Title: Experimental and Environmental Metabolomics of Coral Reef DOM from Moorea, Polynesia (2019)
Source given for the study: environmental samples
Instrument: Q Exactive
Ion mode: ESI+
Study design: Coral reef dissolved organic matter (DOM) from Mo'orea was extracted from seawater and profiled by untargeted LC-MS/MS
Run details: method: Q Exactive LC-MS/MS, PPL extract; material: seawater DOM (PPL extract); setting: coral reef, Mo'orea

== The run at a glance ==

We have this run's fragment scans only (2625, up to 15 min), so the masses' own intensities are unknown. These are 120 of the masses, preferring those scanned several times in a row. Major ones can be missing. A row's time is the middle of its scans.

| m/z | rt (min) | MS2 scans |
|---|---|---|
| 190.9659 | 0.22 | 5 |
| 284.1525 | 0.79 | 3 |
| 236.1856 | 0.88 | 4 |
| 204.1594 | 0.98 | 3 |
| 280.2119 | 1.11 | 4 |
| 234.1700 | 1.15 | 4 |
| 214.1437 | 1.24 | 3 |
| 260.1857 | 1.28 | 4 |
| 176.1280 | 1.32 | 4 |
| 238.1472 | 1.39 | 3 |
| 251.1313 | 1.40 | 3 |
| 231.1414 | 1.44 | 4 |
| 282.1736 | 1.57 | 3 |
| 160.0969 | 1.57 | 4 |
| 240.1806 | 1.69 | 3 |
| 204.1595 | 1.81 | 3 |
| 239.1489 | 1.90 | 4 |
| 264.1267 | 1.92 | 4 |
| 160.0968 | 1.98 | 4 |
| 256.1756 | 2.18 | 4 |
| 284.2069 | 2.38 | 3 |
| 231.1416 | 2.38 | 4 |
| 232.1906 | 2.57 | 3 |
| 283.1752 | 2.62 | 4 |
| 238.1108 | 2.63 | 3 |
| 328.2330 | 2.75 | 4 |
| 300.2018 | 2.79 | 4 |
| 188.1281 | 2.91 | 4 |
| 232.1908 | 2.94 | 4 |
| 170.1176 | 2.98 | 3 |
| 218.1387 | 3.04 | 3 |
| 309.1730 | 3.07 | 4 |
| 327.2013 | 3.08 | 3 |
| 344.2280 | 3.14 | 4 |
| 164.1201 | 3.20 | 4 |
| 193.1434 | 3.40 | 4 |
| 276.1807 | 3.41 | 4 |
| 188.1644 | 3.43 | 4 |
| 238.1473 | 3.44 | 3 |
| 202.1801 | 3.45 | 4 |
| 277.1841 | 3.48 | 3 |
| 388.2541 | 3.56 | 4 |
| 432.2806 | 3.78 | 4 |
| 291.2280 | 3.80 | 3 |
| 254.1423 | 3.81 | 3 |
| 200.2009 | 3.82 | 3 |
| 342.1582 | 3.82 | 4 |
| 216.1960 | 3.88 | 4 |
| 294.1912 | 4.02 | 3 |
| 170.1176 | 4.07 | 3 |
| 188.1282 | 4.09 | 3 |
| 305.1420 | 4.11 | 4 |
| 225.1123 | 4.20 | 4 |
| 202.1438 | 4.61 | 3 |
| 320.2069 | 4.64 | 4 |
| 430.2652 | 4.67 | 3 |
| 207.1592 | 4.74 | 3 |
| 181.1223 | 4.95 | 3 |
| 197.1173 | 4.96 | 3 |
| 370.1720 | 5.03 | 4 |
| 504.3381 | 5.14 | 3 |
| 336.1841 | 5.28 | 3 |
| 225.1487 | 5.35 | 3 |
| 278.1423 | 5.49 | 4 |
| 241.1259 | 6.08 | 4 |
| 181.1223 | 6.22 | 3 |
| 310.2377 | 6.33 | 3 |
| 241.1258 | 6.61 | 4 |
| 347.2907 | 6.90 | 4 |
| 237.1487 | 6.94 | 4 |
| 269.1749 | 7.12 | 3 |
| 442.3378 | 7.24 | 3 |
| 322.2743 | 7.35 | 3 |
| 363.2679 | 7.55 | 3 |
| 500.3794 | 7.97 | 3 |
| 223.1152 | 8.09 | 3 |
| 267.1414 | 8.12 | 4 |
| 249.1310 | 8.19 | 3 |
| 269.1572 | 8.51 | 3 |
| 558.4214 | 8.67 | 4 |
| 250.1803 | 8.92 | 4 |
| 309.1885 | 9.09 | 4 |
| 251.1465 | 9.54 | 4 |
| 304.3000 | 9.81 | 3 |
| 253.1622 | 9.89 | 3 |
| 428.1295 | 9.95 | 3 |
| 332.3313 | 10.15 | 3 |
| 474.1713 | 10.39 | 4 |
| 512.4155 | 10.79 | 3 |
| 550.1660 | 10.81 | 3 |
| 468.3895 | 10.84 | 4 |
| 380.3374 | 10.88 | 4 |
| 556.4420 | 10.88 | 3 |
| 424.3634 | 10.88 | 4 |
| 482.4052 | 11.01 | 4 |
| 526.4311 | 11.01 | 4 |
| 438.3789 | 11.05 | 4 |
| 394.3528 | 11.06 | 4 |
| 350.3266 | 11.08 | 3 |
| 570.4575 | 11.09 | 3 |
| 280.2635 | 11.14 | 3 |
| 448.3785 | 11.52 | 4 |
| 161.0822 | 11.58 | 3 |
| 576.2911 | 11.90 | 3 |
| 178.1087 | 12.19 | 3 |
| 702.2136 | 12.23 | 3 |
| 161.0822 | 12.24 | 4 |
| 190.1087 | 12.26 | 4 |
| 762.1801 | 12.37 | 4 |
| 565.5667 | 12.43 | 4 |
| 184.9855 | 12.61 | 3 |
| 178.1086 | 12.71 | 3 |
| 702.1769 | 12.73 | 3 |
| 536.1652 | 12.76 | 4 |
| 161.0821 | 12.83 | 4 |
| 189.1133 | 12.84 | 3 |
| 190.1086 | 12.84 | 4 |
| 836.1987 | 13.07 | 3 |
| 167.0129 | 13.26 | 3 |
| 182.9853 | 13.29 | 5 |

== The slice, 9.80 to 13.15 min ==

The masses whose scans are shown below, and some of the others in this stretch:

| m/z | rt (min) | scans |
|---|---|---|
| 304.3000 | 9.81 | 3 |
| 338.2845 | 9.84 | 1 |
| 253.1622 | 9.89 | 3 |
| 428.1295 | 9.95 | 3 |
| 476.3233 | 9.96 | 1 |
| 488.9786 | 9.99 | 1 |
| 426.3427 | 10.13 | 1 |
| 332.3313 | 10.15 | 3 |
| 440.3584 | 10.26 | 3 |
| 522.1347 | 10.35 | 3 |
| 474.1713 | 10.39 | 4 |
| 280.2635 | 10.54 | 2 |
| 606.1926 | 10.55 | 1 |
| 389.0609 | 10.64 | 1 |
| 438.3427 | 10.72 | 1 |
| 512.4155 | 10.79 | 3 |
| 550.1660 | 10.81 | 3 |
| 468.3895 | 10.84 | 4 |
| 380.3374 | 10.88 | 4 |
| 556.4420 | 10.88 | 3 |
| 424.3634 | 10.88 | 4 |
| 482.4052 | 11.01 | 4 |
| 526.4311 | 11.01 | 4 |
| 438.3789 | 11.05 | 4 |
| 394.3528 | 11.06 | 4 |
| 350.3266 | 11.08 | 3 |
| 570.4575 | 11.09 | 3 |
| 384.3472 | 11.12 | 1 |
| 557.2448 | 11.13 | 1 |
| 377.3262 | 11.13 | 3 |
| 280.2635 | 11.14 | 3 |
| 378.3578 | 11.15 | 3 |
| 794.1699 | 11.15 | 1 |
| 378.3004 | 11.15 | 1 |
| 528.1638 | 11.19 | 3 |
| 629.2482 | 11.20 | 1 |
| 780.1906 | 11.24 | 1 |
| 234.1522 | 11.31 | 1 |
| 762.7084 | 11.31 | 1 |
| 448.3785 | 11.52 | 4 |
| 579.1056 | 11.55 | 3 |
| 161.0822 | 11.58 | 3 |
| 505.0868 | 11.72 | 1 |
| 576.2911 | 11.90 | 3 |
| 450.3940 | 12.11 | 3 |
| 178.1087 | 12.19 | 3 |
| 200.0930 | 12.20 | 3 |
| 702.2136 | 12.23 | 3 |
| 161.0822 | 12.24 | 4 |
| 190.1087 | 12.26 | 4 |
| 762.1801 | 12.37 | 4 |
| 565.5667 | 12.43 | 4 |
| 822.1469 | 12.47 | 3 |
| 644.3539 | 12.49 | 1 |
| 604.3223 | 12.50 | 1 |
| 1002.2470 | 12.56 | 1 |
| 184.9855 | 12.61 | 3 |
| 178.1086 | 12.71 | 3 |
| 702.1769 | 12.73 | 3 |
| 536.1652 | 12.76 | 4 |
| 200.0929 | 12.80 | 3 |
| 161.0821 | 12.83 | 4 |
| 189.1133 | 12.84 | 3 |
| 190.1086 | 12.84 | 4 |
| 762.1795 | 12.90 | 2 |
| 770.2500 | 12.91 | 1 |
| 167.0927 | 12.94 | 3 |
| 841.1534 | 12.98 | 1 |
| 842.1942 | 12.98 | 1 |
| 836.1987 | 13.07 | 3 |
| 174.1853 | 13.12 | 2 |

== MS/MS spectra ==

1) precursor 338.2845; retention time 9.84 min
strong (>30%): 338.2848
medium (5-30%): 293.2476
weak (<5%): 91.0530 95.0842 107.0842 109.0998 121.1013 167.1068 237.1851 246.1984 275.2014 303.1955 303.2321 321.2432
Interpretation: Fragments with one fitting formula: 121.1013 C9H13+. No formula scored well. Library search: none.

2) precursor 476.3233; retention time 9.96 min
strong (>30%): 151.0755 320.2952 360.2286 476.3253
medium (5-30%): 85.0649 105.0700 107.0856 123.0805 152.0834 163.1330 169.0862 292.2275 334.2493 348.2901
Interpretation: Fragments with one fitting formula: 169.0862 C9H13O3+, 163.1330 C8H19O3+, 151.0755 C9H11O2+, 123.0805 C8H11O+, 107.0856 C8H11+, 105.0700 C8H9+, 85.0649 C5H9O+. No formula scored well. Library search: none.

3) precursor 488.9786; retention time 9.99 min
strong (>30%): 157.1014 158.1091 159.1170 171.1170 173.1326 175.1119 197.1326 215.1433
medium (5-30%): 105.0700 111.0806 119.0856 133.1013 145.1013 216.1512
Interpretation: Fragments with one fitting formula: 173.1326 C13H17+, 171.1170 C13H15+, 159.1170 C12H15+, 157.1014 C12H13+, 145.1013 C11H13+, 133.1013 C10H13+, 119.0856 C9H11+, 111.0806 C7H11O+, 105.0700 C8H9+. No formula scored well. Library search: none.

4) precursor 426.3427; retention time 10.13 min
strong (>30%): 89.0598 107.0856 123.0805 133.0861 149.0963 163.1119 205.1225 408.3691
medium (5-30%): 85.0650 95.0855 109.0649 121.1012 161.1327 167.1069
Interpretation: Ion C21H48NO7+, likely [M+NH4]+ of C21H44O7; structure open. This scan alone may not settle the call.
Chance of each structure for C21H44O7 [M+NH4]+:
  CCCCCCCCCOCCOCCOCCOCCOCCOCCO, p=0.16
  none of these, p=0.84
Peak assignments:
  205.1225 C13H17O2+
  167.1069 C10H15O2+
  163.1119 C11H15O+
  161.1327 C12H17+
  149.0963 C10H13O+
  133.0861 C6H13O3+
  123.0805 C8H11O+
  121.1012 C9H13+
  109.0649 C7H9O+
  107.0856 C8H11+
  95.0855 C7H11+
  89.0598 C4H9O2+
  85.0650 C5H9O+

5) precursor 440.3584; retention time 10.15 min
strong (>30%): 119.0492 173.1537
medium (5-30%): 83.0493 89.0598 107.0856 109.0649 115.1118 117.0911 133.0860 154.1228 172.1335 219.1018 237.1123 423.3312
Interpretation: Ion C22H50NO7+, likely [M+NH4]+ of C22H46O7; structure open. Class: Organooxygen compounds.
Chance of each structure for C22H46O7 [M+NH4]+:
  CCCCOCC(C)OCC(C)OCC(C)OCC(C)OCC(C)OCC(C)O, p=0.15
  CCCCOC(C)COC(C)COC(C)COC(C)COC(C)COC(C)CO, p=0.03
  none of these, p=0.82
Peak assignments:
  423.3312 C22H47O7+ (NH3 lost)
  173.1537 C10H21O2+
  172.1335 C9H18NO2+
  154.1228 C9H16NO+
  133.0860 C6H13O3+
  119.0492 C8H7O+
  117.0911 C6H13O2+
  115.1118 C7H15O+
  109.0649 C7H9O+
  107.0856 C8H11+
  89.0598 C4H9O2+
  83.0493 C5H7O+

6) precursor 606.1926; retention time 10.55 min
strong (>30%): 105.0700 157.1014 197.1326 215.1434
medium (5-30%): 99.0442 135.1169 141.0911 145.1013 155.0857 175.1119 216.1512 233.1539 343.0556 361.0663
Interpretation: Fragments with one fitting formula: 157.1014 C12H13+, 155.0857 C12H11+, 145.1013 C11H13+, 141.0911 C8H13O2+, 135.1169 C10H15+, 105.0700 C8H9+, 99.0442 C5H7O2+. Candidate ion formulas, none certain: C27H32N3O13+ 0.22. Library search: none.

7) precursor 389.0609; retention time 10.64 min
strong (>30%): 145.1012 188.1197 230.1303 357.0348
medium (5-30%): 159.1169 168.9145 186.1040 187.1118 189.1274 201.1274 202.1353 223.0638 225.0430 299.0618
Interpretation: Neutral losses: CH4O to 357.0348. Fragments with one fitting formula: 159.1169 C12H15+, 145.1012 C11H13+. No formula scored well. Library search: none.

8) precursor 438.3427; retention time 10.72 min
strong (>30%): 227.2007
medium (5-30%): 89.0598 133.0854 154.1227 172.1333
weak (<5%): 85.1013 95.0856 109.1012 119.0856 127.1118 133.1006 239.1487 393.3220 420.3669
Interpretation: Tentatively CCCCCCCCCCCC(=O)OCCOCCOCCOCCOCCO or a related isomer (C22H44O7, [M+NH4]+). Class: Fatty Acyls.
Peak assignments:
  393.3220 C21H45O6+ (CH3NO lost)
  227.2007 C14H27O2+
  172.1333 C9H18NO2+
  154.1227 C9H16NO+
  133.0854 C6H13O3+
  89.0598 C4H9O2+

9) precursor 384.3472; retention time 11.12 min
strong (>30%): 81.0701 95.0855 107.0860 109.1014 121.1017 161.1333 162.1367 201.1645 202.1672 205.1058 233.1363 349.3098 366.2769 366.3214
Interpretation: Ion formula probably C23H46NO3+. This scan alone may not settle the call.
Peak assignments:
  349.3098 C23H41O2+ (H2O + NH3 lost)
  201.1645 C15H21+
  161.1333 C12H17+
  121.1017 C9H13+
  109.1014 C8H13+
  107.0860 C8H11+
  95.0855 C7H11+
  81.0701 C6H9+

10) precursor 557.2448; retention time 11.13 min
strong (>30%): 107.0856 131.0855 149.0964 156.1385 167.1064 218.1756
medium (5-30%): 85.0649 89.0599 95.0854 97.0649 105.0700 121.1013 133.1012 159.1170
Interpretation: Fragments with one fitting formula: 159.1170 C12H15+, 156.1385 C9H18NO+, 149.0964 C10H13O+, 133.1012 C10H13+, 131.0855 C10H11+, 121.1013 C9H13+, 107.0856 C8H11+, 105.0700 C8H9+, 97.0649 C6H9O+, 95.0854 C7H11+, 89.0599 C4H9O2+, 85.0649 C5H9O+. Commonly read as 89.0599 (polyethylene glycol unit), though other structures fit. No formula scored well. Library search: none.

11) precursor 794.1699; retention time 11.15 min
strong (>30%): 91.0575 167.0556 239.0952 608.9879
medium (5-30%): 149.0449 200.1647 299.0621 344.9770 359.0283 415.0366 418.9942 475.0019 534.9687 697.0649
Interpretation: Fragments with one fitting formula: 149.0449 C5H9O5+. No formula scored well. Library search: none.

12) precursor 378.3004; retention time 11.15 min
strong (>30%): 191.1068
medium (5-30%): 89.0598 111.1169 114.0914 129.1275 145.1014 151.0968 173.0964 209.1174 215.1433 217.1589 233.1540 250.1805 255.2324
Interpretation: Ion formula probably C23H40NO3+.
Peak assignments:
  255.2324 C16H31O2+
  250.1805 C15H24NO2+
  233.1540 C15H21O2+
  217.1589 C15H21O+
  209.1174 C12H17O3+
  191.1068 C12H15O2+
  173.0964 C12H13O+
  145.1014 C11H13+
  129.1275 C8H17O+
  114.0914 C6H12NO+
  111.1169 C8H15+

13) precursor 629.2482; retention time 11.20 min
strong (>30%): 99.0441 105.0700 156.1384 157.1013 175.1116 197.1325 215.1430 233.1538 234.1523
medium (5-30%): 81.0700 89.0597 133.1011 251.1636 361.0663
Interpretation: Fragments with one fitting formula: 157.1013 C12H13+, 156.1384 C9H18NO+, 133.1011 C10H13+, 105.0700 C8H9+, 99.0441 C5H7O2+, 89.0597 C4H9O2+, 81.0700 C6H9+. No formula scored well. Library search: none.

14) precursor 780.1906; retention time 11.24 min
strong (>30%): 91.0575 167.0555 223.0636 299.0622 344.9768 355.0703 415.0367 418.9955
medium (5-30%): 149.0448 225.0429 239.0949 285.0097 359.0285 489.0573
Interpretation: Likely siloxane background ion.

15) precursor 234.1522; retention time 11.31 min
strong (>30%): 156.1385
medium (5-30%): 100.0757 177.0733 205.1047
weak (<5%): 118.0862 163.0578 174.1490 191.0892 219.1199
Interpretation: Candidate ion formulas, none certain: C11H24NO2S+ 0.54. The first would be C11H23NO2S as [M+H]+. Assuming C11H24NO2S+: assigned ions: 156.1385 C9H18NO+, 100.0757 C5H10NO+. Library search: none.

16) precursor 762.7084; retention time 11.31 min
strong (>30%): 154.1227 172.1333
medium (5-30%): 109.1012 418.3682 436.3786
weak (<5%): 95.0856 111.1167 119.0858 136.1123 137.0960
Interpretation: Fragments with one fitting formula: 172.1333 C9H18NO2+, 154.1227 C9H16NO+, 109.1012 C8H13+. No formula scored well. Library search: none.

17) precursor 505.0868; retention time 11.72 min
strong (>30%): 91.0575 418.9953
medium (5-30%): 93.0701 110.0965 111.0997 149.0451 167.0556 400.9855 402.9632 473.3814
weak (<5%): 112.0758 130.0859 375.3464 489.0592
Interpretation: Fragments with one fitting formula: 110.0965 C7H12N+, 93.0701 C7H9+. No formula scored well. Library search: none.

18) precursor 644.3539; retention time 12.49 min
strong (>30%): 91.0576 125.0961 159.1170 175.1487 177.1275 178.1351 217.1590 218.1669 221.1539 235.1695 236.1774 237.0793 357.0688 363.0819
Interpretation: Fragments with one fitting formula: 159.1170 C12H15+, 125.0961 C8H13O+. No formula scored well. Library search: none.

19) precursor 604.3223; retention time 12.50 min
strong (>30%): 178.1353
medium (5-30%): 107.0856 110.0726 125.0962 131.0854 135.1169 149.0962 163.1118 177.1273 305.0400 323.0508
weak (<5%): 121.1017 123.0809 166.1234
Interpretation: Fragments with one fitting formula: 163.1118 C11H15O+, 149.0962 C10H13O+, 135.1169 C10H15+, 131.0854 C10H11+, 125.0962 C8H13O+, 107.0856 C8H11+. No formula scored well. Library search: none.

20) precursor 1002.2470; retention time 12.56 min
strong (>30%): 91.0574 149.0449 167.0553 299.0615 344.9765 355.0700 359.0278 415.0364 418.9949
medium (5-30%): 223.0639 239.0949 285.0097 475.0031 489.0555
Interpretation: Likely siloxane background ion.

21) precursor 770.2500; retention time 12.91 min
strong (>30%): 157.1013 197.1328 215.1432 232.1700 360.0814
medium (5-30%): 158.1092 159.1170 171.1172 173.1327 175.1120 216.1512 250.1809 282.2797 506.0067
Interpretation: Ion formula probably C34H44NO19+.
Peak assignments:
  506.0067 C16H12NO18+
  282.2797 C18H36NO+
  250.1809 C15H24NO2+
  232.1700 C15H22NO+
  216.1512 C15H20O+•
  215.1432 C15H19O+
  197.1328 C15H17+
  175.1120 C12H15O+
  173.1327 C13H17+
  171.1172 C13H15+
  159.1170 C12H15+
  158.1092 C12H14+•
  157.1013 C12H13+

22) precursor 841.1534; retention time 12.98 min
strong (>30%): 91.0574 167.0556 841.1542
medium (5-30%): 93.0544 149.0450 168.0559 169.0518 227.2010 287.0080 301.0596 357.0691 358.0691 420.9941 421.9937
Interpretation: Fragments with one fitting formula: 168.0559 C10H6N3+, 149.0450 C5H9O5+, 93.0544 C3H9O3+. No formula scored well. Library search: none.

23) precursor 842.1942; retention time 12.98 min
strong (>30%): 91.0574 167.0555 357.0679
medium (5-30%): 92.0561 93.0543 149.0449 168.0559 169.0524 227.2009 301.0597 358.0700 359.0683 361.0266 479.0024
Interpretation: Fragments with one fitting formula: 149.0449 C5H9O5+, 93.0543 C3H9O3+. No formula scored well. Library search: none.

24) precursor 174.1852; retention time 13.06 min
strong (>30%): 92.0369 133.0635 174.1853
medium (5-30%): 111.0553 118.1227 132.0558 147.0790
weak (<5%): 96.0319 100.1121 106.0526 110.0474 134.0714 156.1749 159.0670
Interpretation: The ion is C10H24NO+.

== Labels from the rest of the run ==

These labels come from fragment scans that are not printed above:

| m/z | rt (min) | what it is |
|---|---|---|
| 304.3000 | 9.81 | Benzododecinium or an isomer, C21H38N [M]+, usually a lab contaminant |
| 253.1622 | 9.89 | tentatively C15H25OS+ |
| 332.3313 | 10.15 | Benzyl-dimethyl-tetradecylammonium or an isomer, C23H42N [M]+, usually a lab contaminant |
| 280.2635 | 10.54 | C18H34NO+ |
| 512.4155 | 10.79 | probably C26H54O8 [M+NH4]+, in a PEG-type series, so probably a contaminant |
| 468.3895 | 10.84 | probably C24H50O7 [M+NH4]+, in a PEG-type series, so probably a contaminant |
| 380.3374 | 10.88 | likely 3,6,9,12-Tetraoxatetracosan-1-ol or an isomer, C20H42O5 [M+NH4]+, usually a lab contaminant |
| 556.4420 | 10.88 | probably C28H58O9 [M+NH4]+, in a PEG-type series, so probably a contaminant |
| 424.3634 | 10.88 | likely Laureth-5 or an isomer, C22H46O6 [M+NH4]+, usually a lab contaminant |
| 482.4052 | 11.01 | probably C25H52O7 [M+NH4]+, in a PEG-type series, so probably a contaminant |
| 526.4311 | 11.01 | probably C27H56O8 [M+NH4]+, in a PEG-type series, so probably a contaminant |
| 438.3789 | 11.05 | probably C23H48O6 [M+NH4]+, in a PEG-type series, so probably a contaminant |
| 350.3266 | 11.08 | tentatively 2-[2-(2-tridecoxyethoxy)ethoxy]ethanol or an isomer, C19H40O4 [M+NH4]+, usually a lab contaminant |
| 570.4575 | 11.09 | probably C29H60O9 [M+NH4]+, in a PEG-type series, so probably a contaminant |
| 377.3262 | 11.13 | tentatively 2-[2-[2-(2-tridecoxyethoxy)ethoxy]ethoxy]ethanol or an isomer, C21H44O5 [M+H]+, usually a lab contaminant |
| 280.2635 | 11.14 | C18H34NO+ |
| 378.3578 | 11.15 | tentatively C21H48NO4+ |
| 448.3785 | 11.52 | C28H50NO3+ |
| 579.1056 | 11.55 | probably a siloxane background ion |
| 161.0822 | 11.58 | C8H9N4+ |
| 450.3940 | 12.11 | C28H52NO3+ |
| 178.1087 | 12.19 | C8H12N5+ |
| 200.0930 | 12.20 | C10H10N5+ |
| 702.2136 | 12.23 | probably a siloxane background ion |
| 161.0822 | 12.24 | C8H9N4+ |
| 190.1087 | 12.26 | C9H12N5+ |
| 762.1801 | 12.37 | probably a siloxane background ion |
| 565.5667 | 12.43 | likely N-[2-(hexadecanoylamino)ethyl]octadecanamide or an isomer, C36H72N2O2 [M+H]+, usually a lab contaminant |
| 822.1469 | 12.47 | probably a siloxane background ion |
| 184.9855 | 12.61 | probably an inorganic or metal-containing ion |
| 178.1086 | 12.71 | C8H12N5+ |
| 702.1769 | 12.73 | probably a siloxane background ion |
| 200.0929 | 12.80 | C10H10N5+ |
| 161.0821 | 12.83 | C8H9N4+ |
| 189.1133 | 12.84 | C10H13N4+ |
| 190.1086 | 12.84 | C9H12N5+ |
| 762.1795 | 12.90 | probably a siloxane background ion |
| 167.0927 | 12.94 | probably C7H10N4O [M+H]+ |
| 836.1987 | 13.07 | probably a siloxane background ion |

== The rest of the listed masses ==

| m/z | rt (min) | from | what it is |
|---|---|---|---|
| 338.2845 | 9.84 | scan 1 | unknown |
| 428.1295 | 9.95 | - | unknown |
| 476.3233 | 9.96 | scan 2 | unknown |
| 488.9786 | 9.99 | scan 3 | unknown |
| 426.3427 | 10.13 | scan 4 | probably C21H44O7 [M+NH4]+ |
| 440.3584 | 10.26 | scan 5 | probably C22H46O7 [M+NH4]+, in a PEG-type series, so probably a contaminant |
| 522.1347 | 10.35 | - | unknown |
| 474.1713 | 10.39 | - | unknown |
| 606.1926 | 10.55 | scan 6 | unknown |
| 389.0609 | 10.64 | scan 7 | unknown |
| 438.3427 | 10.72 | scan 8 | tentatively CCCCCCCCCCCC(=O)OCCOCCOCCOCCOCCO or an isomer, C22H44O7 [M+NH4]+, usually a lab contaminant |
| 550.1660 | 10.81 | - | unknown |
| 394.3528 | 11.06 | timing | probably [M+NH4]+ of the molecule that gives 377.3262 (C21H44O5), usually a lab contaminant |
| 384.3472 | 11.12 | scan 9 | tentatively C23H46NO3+ |
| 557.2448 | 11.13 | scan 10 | unknown |
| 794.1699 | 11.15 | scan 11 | unknown |
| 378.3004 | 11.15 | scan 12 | tentatively C23H40NO3+ |
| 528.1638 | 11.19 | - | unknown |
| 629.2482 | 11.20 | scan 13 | unknown |
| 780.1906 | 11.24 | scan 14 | probably a siloxane background ion |
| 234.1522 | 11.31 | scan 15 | unknown |
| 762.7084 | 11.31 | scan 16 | unknown |
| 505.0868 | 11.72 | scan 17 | unknown |
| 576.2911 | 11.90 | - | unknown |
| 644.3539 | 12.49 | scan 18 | unknown |
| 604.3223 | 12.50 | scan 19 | unknown |
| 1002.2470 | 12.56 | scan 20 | probably a siloxane background ion |
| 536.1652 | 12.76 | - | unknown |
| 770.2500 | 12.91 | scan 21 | tentatively C34H44NO19+ |
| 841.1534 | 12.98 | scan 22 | unknown |
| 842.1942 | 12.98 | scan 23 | unknown |
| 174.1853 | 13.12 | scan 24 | probably C10H24NO+ |

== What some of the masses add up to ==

- At 11.13 min, 2 masses probably come from one molecule, tentatively 2-[2-[2-(2-tridecoxyethoxy)ethoxy]ethoxy]ethanol or an isomer (C21H44O5), usually a lab contaminant: 377.3262 [M+H]+ and 394.3528 [M+NH4]+.